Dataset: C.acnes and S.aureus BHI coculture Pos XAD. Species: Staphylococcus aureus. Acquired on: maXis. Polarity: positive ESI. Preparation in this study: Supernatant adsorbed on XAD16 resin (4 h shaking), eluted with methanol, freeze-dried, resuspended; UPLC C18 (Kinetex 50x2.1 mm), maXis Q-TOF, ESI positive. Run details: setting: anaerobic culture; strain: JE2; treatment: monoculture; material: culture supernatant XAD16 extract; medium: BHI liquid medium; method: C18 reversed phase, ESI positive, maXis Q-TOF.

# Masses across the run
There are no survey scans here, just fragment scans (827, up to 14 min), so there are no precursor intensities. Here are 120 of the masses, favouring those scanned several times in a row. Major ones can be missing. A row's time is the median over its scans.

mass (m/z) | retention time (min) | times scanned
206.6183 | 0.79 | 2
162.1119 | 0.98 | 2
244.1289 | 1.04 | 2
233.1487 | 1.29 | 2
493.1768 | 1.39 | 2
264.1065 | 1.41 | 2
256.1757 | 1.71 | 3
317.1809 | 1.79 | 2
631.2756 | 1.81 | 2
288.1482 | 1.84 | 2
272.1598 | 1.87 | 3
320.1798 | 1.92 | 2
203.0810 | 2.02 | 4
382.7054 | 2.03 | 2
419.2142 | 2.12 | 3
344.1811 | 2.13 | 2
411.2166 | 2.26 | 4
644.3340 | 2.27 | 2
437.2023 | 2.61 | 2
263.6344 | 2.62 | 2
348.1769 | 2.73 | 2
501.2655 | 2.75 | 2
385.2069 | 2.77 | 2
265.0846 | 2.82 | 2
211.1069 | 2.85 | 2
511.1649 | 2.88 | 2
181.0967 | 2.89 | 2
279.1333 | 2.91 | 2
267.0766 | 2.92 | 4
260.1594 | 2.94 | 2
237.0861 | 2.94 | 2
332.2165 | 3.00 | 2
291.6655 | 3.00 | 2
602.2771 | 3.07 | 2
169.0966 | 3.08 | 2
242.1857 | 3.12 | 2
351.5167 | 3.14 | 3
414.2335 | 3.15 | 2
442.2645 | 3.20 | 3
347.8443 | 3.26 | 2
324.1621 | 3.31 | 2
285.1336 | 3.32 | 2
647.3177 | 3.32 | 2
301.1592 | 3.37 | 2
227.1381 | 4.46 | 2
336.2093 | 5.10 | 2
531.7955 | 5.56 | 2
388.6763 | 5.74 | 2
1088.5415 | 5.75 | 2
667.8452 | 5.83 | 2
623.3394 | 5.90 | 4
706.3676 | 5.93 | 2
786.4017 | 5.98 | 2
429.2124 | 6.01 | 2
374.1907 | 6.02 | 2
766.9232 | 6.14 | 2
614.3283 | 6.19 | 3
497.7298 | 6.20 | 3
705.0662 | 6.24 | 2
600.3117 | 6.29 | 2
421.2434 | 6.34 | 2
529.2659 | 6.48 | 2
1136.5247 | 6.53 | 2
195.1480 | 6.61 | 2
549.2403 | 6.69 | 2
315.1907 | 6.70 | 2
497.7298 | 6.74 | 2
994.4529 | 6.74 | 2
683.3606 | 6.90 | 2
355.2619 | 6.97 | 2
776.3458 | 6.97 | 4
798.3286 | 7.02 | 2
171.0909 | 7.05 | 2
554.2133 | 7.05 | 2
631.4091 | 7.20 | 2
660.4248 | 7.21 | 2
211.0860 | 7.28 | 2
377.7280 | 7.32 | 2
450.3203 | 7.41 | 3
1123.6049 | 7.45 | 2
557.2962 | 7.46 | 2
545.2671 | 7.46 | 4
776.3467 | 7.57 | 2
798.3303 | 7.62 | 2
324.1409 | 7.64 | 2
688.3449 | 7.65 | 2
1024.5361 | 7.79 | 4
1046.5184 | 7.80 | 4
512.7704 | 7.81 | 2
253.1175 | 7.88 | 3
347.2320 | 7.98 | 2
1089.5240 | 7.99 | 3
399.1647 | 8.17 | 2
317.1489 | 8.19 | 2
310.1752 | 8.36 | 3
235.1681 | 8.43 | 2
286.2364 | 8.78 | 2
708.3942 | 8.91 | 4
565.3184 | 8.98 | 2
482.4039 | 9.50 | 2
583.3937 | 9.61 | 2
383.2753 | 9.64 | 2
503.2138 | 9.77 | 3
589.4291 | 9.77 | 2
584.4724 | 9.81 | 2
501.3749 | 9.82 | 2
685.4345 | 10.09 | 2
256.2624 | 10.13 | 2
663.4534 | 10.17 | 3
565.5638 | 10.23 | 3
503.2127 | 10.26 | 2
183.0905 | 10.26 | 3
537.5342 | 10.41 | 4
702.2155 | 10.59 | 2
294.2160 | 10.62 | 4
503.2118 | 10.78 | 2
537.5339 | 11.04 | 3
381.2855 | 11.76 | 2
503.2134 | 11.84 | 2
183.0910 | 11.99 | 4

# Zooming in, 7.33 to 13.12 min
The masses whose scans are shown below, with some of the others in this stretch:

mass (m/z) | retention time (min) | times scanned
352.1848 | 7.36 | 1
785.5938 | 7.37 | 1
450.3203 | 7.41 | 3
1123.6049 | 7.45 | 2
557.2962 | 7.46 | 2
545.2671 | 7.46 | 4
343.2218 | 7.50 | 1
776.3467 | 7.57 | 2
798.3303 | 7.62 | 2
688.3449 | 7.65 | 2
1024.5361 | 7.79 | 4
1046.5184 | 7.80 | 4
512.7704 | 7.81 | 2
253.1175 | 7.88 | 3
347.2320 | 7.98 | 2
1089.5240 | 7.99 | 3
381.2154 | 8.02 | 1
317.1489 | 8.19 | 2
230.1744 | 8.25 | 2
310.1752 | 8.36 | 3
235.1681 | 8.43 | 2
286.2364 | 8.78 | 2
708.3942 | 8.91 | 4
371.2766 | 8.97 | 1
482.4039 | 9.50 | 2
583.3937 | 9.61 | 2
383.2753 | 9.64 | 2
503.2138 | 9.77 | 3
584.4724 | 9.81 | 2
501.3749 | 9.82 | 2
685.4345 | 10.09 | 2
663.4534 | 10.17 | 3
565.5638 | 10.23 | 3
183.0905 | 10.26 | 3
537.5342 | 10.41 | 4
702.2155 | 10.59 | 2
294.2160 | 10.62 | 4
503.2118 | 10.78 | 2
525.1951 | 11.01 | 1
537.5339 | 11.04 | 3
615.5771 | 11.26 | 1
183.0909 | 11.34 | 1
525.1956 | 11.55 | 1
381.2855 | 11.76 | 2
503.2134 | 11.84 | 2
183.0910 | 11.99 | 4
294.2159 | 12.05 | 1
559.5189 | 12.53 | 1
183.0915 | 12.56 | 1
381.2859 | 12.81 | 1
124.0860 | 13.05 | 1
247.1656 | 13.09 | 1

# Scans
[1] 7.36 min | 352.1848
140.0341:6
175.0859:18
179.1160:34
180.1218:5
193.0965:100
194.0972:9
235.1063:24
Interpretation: Ion formula probably C17H26N3O5+.
Fragment ions: 140.0341 C6H6NO3+; 175.0859 C10H11N2O+; 193.0965 C10H13N2O2+; 235.1063 C12H15N2O3+

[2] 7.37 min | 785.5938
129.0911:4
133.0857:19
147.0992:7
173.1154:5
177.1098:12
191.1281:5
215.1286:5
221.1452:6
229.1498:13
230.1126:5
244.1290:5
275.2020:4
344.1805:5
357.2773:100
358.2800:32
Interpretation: Ion formula probably C48H81O8+.
Fragment ions: 129.0911 C7H13O2+; 191.1281 C9H19O4+; 357.2773 C24H37O2+

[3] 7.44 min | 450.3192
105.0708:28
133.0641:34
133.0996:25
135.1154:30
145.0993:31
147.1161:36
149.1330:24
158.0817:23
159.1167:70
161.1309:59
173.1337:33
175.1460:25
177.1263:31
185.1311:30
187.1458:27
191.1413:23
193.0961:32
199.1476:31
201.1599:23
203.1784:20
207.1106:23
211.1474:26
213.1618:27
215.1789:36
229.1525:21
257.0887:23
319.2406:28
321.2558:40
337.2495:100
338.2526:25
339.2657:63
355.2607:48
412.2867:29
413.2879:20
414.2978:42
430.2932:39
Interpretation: [M+H]+ of C26H43NO5; probably Glycoursodeoxycholic acid, CC(CCC(=O)NCC(=O)O)C1CCC2C3C(O)CC4CC(O)CCC4(C)C3CCC12C or a near isomer. Class: Steroids and steroid derivatives.
Fragment ions: 133.0641 C9H9O+; 135.1154 C10H15+; 147.1161 C11H15+; 159.1167 C12H15+; 161.1309 C12H17+; 177.1263 C12H17O+; 185.1311 C14H17+; 191.1413 C13H19O+; 199.1476 C15H19+; 203.1784 C15H23+; 211.1474 C16H19+; 213.1618 C16H21+; 215.1789 C16H23+; 319.2406 C24H31+; 321.2558 C24H33+; 337.2495 C24H33O+; 339.2657 C24H35O+; 355.2607 C24H35O2+; 414.2978 C26H40NO3+

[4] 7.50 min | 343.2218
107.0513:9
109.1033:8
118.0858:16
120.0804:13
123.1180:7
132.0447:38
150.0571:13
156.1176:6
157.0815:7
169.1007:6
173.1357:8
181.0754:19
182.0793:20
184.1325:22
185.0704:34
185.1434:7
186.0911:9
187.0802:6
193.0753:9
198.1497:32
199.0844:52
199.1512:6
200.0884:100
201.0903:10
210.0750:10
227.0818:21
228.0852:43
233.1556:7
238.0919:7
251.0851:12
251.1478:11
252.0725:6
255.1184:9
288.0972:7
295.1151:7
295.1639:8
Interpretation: By mass alone: 169.1007 C13H13+, 120.0804 C8H10N+, 118.0858 C5H12NO2+. No confident formula. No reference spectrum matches.

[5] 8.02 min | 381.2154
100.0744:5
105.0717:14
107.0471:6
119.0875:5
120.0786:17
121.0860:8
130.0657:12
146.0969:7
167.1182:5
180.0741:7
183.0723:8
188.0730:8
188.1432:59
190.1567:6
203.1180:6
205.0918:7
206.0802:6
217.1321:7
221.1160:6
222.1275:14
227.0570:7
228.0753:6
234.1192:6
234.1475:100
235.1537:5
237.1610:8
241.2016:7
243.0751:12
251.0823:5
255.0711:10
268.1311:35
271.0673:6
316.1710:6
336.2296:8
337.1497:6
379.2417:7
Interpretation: Ion formula probably C23H29N2O3+. A better scan would help confirm this.
Fragment ions: 100.0744 C5H10NO+; 121.0860 C5H13O3+; 146.0969 C10H12N+; 167.1182 C9H15N2O+; 188.1432 C13H18N+; 203.1180 C12H15N2O+; 206.0802 C11H12NO3+; 217.1321 C13H17N2O+; 221.1160 C13H17O3+; 222.1275 C16H16N+; 234.1475 C14H20NO2+; 243.0751 C13H11N2O3+; 268.1311 C17H18NO2+

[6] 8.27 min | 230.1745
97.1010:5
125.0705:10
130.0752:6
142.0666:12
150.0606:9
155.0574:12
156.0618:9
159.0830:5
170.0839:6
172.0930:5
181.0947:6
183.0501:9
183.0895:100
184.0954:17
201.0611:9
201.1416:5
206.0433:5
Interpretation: The ion is C12H24NO3+. Some main peaks are unassigned, so the spectrum may be mixed.

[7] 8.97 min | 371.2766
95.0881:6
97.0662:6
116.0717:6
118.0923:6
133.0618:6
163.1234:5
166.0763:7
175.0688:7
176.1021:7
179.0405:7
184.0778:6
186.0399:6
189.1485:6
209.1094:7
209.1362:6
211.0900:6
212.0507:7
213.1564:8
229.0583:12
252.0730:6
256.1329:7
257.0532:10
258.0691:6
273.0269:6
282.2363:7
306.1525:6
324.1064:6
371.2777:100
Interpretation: Ion formula probably C19H40NaO5+. This ion alone may not settle the call.

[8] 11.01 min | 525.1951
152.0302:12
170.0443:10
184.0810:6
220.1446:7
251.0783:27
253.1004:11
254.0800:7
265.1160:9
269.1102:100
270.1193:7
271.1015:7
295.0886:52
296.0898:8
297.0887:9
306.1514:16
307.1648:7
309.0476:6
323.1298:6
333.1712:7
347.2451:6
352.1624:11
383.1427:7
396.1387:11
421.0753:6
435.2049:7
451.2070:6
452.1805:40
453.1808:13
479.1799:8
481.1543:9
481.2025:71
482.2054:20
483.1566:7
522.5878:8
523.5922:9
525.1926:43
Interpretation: Ion formula probably C24H30N4NaO8+. This ion alone may not settle the call.
Fragment ions: 170.0443 C7H8NO4+; 184.0810 C5H14NO6+; 220.1446 C12H18N3O+; 251.0783 C13H12N2NaO2+; 254.0800 C15H12NO3+; 269.1102 C10H18N2NaO5+; 270.1193 C13H17N3NaO2+; 452.1805 C24H26N3O6+; 481.1543 C23H26N2NaO8+; 481.2025 C23H30N4NaO6+; 525.1926 precursor

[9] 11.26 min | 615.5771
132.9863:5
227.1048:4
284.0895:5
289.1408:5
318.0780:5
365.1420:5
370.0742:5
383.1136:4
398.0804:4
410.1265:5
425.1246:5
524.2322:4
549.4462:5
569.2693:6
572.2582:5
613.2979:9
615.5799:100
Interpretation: Ion formula probably C38H76N2NaO2+. This ion alone may not settle the call.

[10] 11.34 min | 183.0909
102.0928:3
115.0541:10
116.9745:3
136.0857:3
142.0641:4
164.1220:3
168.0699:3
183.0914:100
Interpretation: The ion is C12H11N2+. A better scan would help confirm this.

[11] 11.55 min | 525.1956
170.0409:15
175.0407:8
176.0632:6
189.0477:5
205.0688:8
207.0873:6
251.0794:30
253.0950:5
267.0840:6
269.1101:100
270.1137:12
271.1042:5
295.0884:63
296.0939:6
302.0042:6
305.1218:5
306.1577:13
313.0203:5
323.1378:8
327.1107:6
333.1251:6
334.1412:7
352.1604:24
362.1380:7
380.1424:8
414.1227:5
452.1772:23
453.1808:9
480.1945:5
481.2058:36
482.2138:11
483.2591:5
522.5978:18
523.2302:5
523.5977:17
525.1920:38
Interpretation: Ion formula probably C24H30N4NaO8+. This ion alone may not settle the call.
Fragment ions: 176.0632 C3H11N3NaO4+; 189.0477 C4H10N2NaO5+; 269.1101 C10H18N2NaO5+; 352.1604 C18H23N3NaO3+; 362.1380 C22H20NO4+; 481.2058 C23H30N4NaO6+; 525.1920 precursor

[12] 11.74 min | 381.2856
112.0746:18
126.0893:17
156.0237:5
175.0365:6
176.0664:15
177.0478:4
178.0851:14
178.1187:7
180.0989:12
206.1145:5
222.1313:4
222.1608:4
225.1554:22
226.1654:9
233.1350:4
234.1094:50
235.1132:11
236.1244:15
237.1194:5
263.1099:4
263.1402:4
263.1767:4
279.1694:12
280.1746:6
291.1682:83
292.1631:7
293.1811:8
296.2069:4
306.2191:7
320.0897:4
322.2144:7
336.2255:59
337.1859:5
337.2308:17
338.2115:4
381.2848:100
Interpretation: Likely formula C20H36N4O3 ([M+H]+, ion C20H37N4O3+).

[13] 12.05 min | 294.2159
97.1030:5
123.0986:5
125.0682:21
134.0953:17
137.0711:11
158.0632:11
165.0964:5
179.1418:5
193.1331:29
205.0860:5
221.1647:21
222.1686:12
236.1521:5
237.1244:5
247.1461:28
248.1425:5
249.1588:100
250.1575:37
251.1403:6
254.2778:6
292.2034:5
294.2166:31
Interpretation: Ion formula probably C16H28N3O2+.
Fragment ions: 134.0953 C9H12N+; 137.0711 C7H9N2O+; 179.1418 C12H19O+; 193.1331 C11H17N2O+; 221.1647 C13H21N2O+; 249.1588 C14H21N2O2+; 294.2166 precursor

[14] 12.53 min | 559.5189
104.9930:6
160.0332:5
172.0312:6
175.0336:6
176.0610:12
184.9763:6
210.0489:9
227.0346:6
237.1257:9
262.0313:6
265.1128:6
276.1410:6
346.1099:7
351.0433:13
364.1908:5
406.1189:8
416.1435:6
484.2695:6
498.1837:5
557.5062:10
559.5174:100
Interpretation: Ion formula probably C34H68N2NaO2+. This ion alone may not settle the call.

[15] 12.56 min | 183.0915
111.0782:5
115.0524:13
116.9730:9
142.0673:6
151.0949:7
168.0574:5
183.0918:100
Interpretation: Ion formula probably C12H11N2+.

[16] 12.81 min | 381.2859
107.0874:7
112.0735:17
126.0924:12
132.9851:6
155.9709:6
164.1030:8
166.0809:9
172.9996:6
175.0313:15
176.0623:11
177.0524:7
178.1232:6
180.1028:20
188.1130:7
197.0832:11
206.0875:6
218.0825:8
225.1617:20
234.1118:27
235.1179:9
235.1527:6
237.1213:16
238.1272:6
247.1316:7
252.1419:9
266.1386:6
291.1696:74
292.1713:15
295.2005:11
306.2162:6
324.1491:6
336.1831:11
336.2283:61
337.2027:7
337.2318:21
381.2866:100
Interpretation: Ion formula probably C20H37N4O3+. A better scan would help confirm this.

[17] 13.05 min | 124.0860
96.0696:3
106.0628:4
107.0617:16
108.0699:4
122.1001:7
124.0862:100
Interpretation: The ion is C6H10N3+. A better scan would help confirm this.

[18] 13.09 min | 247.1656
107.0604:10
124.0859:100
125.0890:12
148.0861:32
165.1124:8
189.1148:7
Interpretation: Ion formula probably C12H19N6+.
Fragment ions: 107.0604 C6H7N2+; 124.0859 C6H10N3+; 148.0861 C8H10N3+; 165.1124 C8H13N4+

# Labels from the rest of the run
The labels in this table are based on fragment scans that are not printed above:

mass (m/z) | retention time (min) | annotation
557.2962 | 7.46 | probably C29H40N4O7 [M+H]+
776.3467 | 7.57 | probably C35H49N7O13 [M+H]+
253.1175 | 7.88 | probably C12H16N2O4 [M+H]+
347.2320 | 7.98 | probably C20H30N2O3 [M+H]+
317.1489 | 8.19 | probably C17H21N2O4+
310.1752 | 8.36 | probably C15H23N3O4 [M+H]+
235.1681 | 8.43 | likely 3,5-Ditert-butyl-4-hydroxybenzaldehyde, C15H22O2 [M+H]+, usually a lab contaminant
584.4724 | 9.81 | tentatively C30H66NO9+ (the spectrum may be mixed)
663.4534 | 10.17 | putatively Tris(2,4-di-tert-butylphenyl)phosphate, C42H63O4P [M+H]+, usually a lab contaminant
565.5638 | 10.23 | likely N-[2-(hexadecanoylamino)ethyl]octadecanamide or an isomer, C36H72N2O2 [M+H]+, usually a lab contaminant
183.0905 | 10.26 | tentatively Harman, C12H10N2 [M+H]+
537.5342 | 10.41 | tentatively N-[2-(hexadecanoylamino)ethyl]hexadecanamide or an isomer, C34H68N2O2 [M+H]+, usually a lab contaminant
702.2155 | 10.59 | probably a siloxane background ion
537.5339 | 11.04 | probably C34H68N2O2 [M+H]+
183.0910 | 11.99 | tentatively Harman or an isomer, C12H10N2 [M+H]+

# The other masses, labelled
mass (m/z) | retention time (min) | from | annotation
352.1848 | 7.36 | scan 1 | tentatively C17H26N3O5+
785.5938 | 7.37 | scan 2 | tentatively C48H81O8+
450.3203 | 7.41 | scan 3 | likely Glycoursodeoxycholic acid or an isomer, C26H43NO5 [M+H]+
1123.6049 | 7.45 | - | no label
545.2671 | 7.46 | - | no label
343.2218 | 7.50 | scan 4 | no label
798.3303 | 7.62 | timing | probably [M+Na]+ of the molecule that gives 776.3467 (C35H49N7O13)
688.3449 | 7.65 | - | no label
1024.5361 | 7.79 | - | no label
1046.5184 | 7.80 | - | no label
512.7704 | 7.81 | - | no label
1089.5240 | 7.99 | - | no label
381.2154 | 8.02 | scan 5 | tentatively C23H29N2O3+
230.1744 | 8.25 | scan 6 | probably C12H24NO3+ (the spectrum may be mixed)
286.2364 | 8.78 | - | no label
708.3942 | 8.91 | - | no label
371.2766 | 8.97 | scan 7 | tentatively C19H40NaO5+
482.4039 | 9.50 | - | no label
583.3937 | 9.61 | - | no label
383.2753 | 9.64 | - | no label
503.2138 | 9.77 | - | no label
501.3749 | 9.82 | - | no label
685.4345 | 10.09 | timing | probably [M+Na]+ of the molecule that gives 663.4534 (putatively Tris(2,4-di-tert-butylphenyl)phosphate), usually a lab contaminant
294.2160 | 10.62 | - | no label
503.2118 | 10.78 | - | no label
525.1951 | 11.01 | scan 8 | tentatively C24H30N4NaO8+
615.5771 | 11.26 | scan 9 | tentatively C38H76N2NaO2+
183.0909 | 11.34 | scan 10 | probably C12H11N2+
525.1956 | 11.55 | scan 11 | tentatively C24H30N4NaO8+
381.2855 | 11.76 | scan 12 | probably C20H36N4O3 [M+H]+
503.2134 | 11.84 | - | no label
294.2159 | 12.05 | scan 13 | tentatively C16H28N3O2+
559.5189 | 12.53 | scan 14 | tentatively C34H68N2NaO2+
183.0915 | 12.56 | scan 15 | tentatively C12H11N2+
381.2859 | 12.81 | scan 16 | tentatively C20H37N4O3+
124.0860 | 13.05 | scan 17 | probably C6H10N3+
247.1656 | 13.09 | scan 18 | tentatively C12H19N6+

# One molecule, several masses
- At 7.57 min, 2 masses probably come from one molecule, C35H49N7O13: 776.3467 [M+H]+ and 798.3303 [M+Na]+.
- At 10.17 min, 2 masses probably come from one molecule, putatively Tris(2,4-di-tert-butylphenyl)phosphate (C42H63O4P), usually a lab contaminant: 663.4534 [M+H]+ and 685.4345 [M+Na]+.